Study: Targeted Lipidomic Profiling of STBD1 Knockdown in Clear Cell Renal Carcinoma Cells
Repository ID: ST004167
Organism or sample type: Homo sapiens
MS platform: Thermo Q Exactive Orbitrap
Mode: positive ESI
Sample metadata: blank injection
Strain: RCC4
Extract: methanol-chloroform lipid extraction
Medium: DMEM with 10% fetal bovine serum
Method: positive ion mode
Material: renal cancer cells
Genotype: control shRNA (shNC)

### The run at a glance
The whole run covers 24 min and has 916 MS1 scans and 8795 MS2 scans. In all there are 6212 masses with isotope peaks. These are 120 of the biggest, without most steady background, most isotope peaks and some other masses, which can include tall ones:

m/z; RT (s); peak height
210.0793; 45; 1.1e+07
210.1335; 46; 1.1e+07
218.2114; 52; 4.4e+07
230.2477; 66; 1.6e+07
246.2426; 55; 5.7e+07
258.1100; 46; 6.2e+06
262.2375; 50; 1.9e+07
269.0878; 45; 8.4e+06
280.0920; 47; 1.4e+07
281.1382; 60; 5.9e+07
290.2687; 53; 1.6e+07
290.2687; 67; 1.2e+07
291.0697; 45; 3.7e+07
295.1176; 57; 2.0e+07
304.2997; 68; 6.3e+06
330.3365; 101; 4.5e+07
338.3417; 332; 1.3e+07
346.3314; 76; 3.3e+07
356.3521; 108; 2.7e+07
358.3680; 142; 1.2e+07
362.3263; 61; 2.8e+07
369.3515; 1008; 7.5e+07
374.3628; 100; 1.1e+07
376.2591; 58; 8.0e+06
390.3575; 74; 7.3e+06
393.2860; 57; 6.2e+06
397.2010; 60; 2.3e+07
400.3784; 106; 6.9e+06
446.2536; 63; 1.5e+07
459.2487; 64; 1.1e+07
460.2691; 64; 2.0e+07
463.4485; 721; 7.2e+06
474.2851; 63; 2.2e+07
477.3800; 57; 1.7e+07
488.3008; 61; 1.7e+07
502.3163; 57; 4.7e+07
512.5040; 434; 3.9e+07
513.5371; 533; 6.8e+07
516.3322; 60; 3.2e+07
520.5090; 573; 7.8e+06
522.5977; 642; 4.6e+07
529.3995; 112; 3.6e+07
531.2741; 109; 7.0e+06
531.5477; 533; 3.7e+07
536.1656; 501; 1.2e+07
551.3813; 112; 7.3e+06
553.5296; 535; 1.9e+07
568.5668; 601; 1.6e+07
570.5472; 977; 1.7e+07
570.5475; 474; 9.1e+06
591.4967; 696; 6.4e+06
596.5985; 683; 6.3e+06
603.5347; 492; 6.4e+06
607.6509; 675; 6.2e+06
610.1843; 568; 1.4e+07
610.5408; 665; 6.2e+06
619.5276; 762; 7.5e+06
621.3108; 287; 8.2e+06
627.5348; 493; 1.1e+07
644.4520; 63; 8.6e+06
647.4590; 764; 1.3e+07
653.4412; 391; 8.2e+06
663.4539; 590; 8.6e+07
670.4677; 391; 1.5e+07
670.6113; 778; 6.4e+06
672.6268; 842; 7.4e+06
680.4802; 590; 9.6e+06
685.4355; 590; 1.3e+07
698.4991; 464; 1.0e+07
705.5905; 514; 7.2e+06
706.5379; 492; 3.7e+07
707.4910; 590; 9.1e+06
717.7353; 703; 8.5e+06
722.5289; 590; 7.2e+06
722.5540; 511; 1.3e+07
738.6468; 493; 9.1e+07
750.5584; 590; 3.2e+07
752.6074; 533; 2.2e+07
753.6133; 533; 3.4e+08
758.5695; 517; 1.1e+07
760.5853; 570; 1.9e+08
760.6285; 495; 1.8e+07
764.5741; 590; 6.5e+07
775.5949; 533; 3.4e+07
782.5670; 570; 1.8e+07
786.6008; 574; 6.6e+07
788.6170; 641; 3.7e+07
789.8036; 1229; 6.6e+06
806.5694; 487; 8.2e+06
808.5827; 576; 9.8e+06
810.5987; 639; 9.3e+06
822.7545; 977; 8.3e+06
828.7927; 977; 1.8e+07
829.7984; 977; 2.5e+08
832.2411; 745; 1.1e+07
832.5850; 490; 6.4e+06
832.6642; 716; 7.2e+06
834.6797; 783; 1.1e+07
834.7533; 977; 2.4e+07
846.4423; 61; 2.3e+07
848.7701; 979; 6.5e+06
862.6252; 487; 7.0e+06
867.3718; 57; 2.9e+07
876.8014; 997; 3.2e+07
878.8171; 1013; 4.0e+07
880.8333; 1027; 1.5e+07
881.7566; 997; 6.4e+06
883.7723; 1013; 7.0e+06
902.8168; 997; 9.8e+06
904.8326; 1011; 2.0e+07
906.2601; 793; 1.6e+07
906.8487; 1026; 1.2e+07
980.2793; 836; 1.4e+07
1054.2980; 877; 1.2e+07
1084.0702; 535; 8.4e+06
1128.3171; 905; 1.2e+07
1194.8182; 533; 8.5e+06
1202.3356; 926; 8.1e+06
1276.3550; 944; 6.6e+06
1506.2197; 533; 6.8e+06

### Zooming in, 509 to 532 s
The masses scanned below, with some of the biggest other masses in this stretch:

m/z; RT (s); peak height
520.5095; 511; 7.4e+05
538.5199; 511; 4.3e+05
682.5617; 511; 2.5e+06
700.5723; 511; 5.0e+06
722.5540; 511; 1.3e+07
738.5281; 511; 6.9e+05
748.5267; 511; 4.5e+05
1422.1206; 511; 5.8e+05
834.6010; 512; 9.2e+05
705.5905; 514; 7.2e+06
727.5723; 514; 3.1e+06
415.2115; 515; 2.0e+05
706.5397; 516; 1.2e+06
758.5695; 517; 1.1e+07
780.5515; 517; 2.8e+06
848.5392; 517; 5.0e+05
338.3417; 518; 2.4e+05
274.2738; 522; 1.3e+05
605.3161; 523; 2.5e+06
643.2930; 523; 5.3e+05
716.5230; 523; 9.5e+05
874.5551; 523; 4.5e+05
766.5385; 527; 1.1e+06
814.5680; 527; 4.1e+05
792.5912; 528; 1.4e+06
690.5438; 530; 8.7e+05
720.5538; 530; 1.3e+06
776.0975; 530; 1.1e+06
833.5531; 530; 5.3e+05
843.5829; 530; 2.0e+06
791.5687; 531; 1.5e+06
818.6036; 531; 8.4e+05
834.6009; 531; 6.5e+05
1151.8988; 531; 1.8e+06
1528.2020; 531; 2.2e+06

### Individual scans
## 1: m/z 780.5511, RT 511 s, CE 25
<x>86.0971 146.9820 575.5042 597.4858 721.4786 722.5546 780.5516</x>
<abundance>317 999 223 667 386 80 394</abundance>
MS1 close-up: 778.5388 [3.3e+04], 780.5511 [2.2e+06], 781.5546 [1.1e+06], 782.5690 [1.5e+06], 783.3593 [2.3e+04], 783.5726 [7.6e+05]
Ion C42H80NNaO8P+, likely [M+Na]+ of C42H80NO8P; structure open. Likely class: Glycerophospholipids.
Assigned peaks:
  86.0971 C5H12N+
  146.9820 C2H5NaO4P+
  575.5042 C35H68NaO4+
  780.5516 precursor

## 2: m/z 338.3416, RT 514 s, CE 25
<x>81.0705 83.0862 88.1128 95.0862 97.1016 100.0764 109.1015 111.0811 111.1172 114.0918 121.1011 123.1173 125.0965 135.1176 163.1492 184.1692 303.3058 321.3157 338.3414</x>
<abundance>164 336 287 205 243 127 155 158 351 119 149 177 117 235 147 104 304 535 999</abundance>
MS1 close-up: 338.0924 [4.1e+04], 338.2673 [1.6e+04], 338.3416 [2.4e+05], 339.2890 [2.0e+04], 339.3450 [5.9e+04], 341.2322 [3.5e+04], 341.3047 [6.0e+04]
Level 3: C22H43NO | [M+H]+ | NCCCCCCCCCCCCCCCC(=O)C1CCCCC1 or isomer Chain, branch and double-bond positions are not determined.
Assigned peaks:
  81.0705 C6H9+
  83.0862 C6H11+
  95.0862 C7H11+
  97.1016 C7H13+
  100.0764 C5H10NO+
  109.1015 C8H13+
  111.0811 C7H11O+
  111.1172 C8H15+
  114.0918 C6H12NO+
  121.1011 C9H13+
  123.1173 C9H15+
  125.0965 C8H13O+
  135.1176 C10H15+
  163.1492 C12H19+
  303.3058 C22H39+
  321.3157 C22H41O+
  338.3414 precursor

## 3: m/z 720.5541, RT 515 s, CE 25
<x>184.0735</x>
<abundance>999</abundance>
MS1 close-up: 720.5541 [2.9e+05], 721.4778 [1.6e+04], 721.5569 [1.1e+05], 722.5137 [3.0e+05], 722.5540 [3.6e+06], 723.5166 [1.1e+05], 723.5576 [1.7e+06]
Ion formula C39H79NO8P+; adduct and structure open. Likely class: Glycerophospholipids.
Assigned peaks:
  184.0735 C5H15NO4P+

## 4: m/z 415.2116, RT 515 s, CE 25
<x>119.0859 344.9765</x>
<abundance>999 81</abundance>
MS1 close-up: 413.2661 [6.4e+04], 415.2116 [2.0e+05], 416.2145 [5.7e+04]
Ion formula C24H31O6+; adduct and structure open.
Assigned peaks:
  119.0859 C9H11+

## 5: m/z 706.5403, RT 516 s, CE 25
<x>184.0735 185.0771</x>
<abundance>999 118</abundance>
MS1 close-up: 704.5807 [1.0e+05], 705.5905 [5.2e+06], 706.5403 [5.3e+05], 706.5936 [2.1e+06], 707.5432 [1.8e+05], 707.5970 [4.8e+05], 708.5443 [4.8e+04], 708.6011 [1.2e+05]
Ion C38H77NO8P+, likely [M+H]+ of C38H76NO8P; structure open. Likely class: Glycerophospholipids.
Assigned peaks:
  184.0735 C5H15NO4P+

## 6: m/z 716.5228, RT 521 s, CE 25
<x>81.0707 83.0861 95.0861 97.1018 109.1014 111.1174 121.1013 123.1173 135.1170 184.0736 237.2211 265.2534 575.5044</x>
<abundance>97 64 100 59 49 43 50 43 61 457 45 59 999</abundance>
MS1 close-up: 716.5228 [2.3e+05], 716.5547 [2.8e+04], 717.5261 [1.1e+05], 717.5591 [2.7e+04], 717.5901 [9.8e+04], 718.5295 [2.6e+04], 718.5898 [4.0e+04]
Ion formula C39H75NO8P+; adduct and structure open. Likely class: Glycerophospholipids.
Assigned peaks:
  81.0707 C6H9+
  83.0861 C6H11+
  95.0861 C7H11+
  97.1018 C7H13+
  109.1014 C8H13+
  111.1174 C8H15+
  121.1013 C9H13+
  123.1173 C9H15+
  135.1170 C10H15+
  184.0736 C5H15NO4P+
  265.2534 C18H33O+
  575.5044 C37H67O4+

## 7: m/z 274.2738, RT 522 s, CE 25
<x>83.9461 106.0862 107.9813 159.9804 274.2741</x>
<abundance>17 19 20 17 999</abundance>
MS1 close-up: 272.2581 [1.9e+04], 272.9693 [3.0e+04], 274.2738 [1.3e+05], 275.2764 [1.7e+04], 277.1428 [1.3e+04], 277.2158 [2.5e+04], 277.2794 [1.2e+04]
Tentative composition C16H36NO2+.

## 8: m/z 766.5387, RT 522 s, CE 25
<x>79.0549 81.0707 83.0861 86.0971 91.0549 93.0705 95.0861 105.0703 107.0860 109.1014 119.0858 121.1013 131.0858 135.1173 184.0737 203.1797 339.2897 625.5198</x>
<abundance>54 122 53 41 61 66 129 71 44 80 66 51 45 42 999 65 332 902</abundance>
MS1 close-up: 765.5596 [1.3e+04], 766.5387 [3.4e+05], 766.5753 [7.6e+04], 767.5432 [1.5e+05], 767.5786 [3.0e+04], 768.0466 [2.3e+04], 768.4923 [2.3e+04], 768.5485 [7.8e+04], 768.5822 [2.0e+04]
Ion formula C43H77NO8P+; adduct and structure open. Likely class: Glycerophospholipids.
Assigned peaks:
  79.0549 C6H7+
  81.0707 C6H9+
  83.0861 C6H11+
  86.0971 C5H12N+
  91.0549 C7H7+
  93.0705 C7H9+
  95.0861 C7H11+
  105.0703 C8H9+
  107.0860 C8H11+
  109.1014 C8H13+
  119.0858 C9H11+
  121.1013 C9H13+
  131.0858 C10H11+
  135.1173 C10H15+
  184.0737 C5H15NO4P+
  203.1797 C15H23+

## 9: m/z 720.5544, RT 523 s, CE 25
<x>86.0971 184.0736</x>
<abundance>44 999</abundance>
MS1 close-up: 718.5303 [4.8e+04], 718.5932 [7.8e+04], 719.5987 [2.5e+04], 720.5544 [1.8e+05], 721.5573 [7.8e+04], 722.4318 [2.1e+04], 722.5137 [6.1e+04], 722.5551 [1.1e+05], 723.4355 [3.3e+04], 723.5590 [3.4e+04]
Ion formula C39H79NO8P+; adduct and structure open. Likely class: Glycerophospholipids.
Assigned peaks:
  86.0971 C5H12N+
  184.0736 C5H15NO4P+

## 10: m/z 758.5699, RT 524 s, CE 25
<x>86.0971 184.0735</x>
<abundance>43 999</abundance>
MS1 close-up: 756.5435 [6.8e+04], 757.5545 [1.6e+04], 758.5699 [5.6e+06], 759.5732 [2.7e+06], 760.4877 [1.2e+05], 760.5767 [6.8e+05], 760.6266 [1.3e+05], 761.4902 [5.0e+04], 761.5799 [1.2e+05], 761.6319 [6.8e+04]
This mass peaks at the same time as that of scan 1, and together they fit one molecule, C42H80NO8P, as [M+Na]+ there and [M+H]+ here. Lipid PC 34:2 (C42H80NO8P, [M+H]+); chains and positions are not fixed.
Assigned peaks:
  86.0971 C5H12N+
  184.0735 C5H15NO4P+

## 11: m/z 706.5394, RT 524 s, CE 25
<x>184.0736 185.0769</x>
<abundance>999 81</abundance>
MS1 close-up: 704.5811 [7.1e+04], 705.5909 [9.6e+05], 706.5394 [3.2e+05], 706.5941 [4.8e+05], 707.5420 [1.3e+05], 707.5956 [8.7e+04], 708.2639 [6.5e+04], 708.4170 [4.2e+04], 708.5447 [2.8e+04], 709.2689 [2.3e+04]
Ion C38H77NO8P+, likely [M+H]+ of C38H76NO8P; structure open. Likely class: Glycerophospholipids.
Assigned peaks:
  184.0736 C5H15NO4P+

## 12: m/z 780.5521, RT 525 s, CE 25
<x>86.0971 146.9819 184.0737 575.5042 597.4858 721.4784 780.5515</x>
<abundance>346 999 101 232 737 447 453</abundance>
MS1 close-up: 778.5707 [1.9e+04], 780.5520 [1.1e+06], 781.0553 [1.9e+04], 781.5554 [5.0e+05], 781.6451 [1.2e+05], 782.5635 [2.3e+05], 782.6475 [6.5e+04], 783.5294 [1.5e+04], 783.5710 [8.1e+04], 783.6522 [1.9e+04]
Appears at about the same time as scan 10, and together they fit one molecule, C42H80NO8P, as [M+H]+ there and [M+Na]+ here. So this ion is probably C42H80NNaO8P+.
Assigned peaks:
  86.0971 C5H12N+
  146.9819 C2H5NaO4P+
  780.5515 precursor

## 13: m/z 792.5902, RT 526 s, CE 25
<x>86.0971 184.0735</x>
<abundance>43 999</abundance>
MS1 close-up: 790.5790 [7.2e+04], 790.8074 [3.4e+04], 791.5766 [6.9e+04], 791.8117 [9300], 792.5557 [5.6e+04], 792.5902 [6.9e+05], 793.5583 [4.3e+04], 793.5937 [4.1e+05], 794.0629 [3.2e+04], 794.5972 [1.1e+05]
ether phosphatidylcholine; PC O-38:6; C46H82NO7P; [M+H]+.
Assigned peaks:
  86.0971 C5H12N+
  184.0735 C5H15NO4P+

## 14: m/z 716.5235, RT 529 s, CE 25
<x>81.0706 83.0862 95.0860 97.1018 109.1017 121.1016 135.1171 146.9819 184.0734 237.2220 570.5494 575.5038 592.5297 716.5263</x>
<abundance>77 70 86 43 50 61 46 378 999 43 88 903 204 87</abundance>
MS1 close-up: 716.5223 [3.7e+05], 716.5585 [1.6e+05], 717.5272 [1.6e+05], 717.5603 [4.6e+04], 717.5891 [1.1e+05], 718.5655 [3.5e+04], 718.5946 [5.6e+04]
Ion formula C39H75NO8P+; adduct and structure open.

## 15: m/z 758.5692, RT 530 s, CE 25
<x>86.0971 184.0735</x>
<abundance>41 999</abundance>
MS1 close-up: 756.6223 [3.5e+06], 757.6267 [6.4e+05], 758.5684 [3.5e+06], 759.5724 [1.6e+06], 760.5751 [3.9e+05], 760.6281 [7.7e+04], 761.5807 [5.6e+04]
This mass peaks at the same time as that of scan 1, and together they fit one molecule, C42H80NO8P, as [M+Na]+ there and [M+H]+ here. Lipid PC 34:2 (C42H80NO8P, [M+H]+); chains and positions are not fixed.
Assigned peaks:
  86.0971 C5H12N+
  184.0735 C5H15NO4P+

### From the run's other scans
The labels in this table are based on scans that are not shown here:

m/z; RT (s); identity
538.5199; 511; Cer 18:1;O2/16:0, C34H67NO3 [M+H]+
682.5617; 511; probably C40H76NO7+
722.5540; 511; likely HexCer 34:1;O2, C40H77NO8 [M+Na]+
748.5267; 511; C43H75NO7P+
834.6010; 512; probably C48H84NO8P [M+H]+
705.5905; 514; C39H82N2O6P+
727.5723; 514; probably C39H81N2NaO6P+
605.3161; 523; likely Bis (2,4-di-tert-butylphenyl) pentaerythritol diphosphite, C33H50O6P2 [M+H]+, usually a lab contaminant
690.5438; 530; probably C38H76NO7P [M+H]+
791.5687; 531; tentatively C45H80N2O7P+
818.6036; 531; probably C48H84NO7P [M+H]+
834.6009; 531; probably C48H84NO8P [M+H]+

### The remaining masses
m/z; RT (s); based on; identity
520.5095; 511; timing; probably [M+H-H2O]+ of the molecule that gives 538.5199 (Cer 18:1;O2/16:0)
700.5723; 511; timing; probably [M+H]+ of the molecule that gives 722.5540 (likely HexCer 34:1;O2)
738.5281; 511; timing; probably [M+K]+ of the molecule that gives 722.5540 (likely HexCer 34:1;O2)
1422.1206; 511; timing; probably [2M+Na]+ of the molecule that gives 722.5540 (likely HexCer 34:1;O2)
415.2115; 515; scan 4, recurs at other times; C24H31O6+ (perhaps background, or a peak's tail)
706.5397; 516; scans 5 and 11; probably C38H76NO8P [M+H]+
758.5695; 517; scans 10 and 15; PC 34:2, C42H80NO8P [M+H]+
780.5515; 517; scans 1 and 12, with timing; probably [M+Na]+ of the molecule that gives 758.5695 (PC 34:2)
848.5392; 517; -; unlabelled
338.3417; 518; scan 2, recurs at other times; tentatively NCCCCCCCCCCCCCCCC(=O)C1CCCCC1 or an isomer, C22H43NO [M+H]+ (perhaps background, or a peak's tail)
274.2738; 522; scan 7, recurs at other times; tentatively C16H36NO2+ (perhaps background, or a peak's tail)
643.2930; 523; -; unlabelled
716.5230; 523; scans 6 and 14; C39H75NO8P+
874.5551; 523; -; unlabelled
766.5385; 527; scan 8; C43H77NO8P+
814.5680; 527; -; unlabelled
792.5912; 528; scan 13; PC O-38:6, C46H82NO7P [M+H]+
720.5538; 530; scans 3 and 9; C39H79NO8P+
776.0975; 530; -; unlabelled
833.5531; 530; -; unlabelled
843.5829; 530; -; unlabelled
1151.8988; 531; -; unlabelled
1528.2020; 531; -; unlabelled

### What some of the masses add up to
- At 511 s, 4 masses probably come from one molecule, likely HexCer 34:1;O2 (C40H77NO8): 722.5540 [M+Na]+, 700.5723 [M+H]+, 738.5281 [M+K]+ and 1422.1206 [2M+Na]+.
- At 511 s, 2 masses probably come from one molecule, Cer 18:1;O2/16:0 (C34H67NO3): 538.5199 [M+H]+ and 520.5095 [M+H-H2O]+.
- At 517 s, 2 masses probably come from one molecule, PC 34:2 (C42H80NO8P): 758.5695 [M+H]+ and 780.5515 [M+Na]+.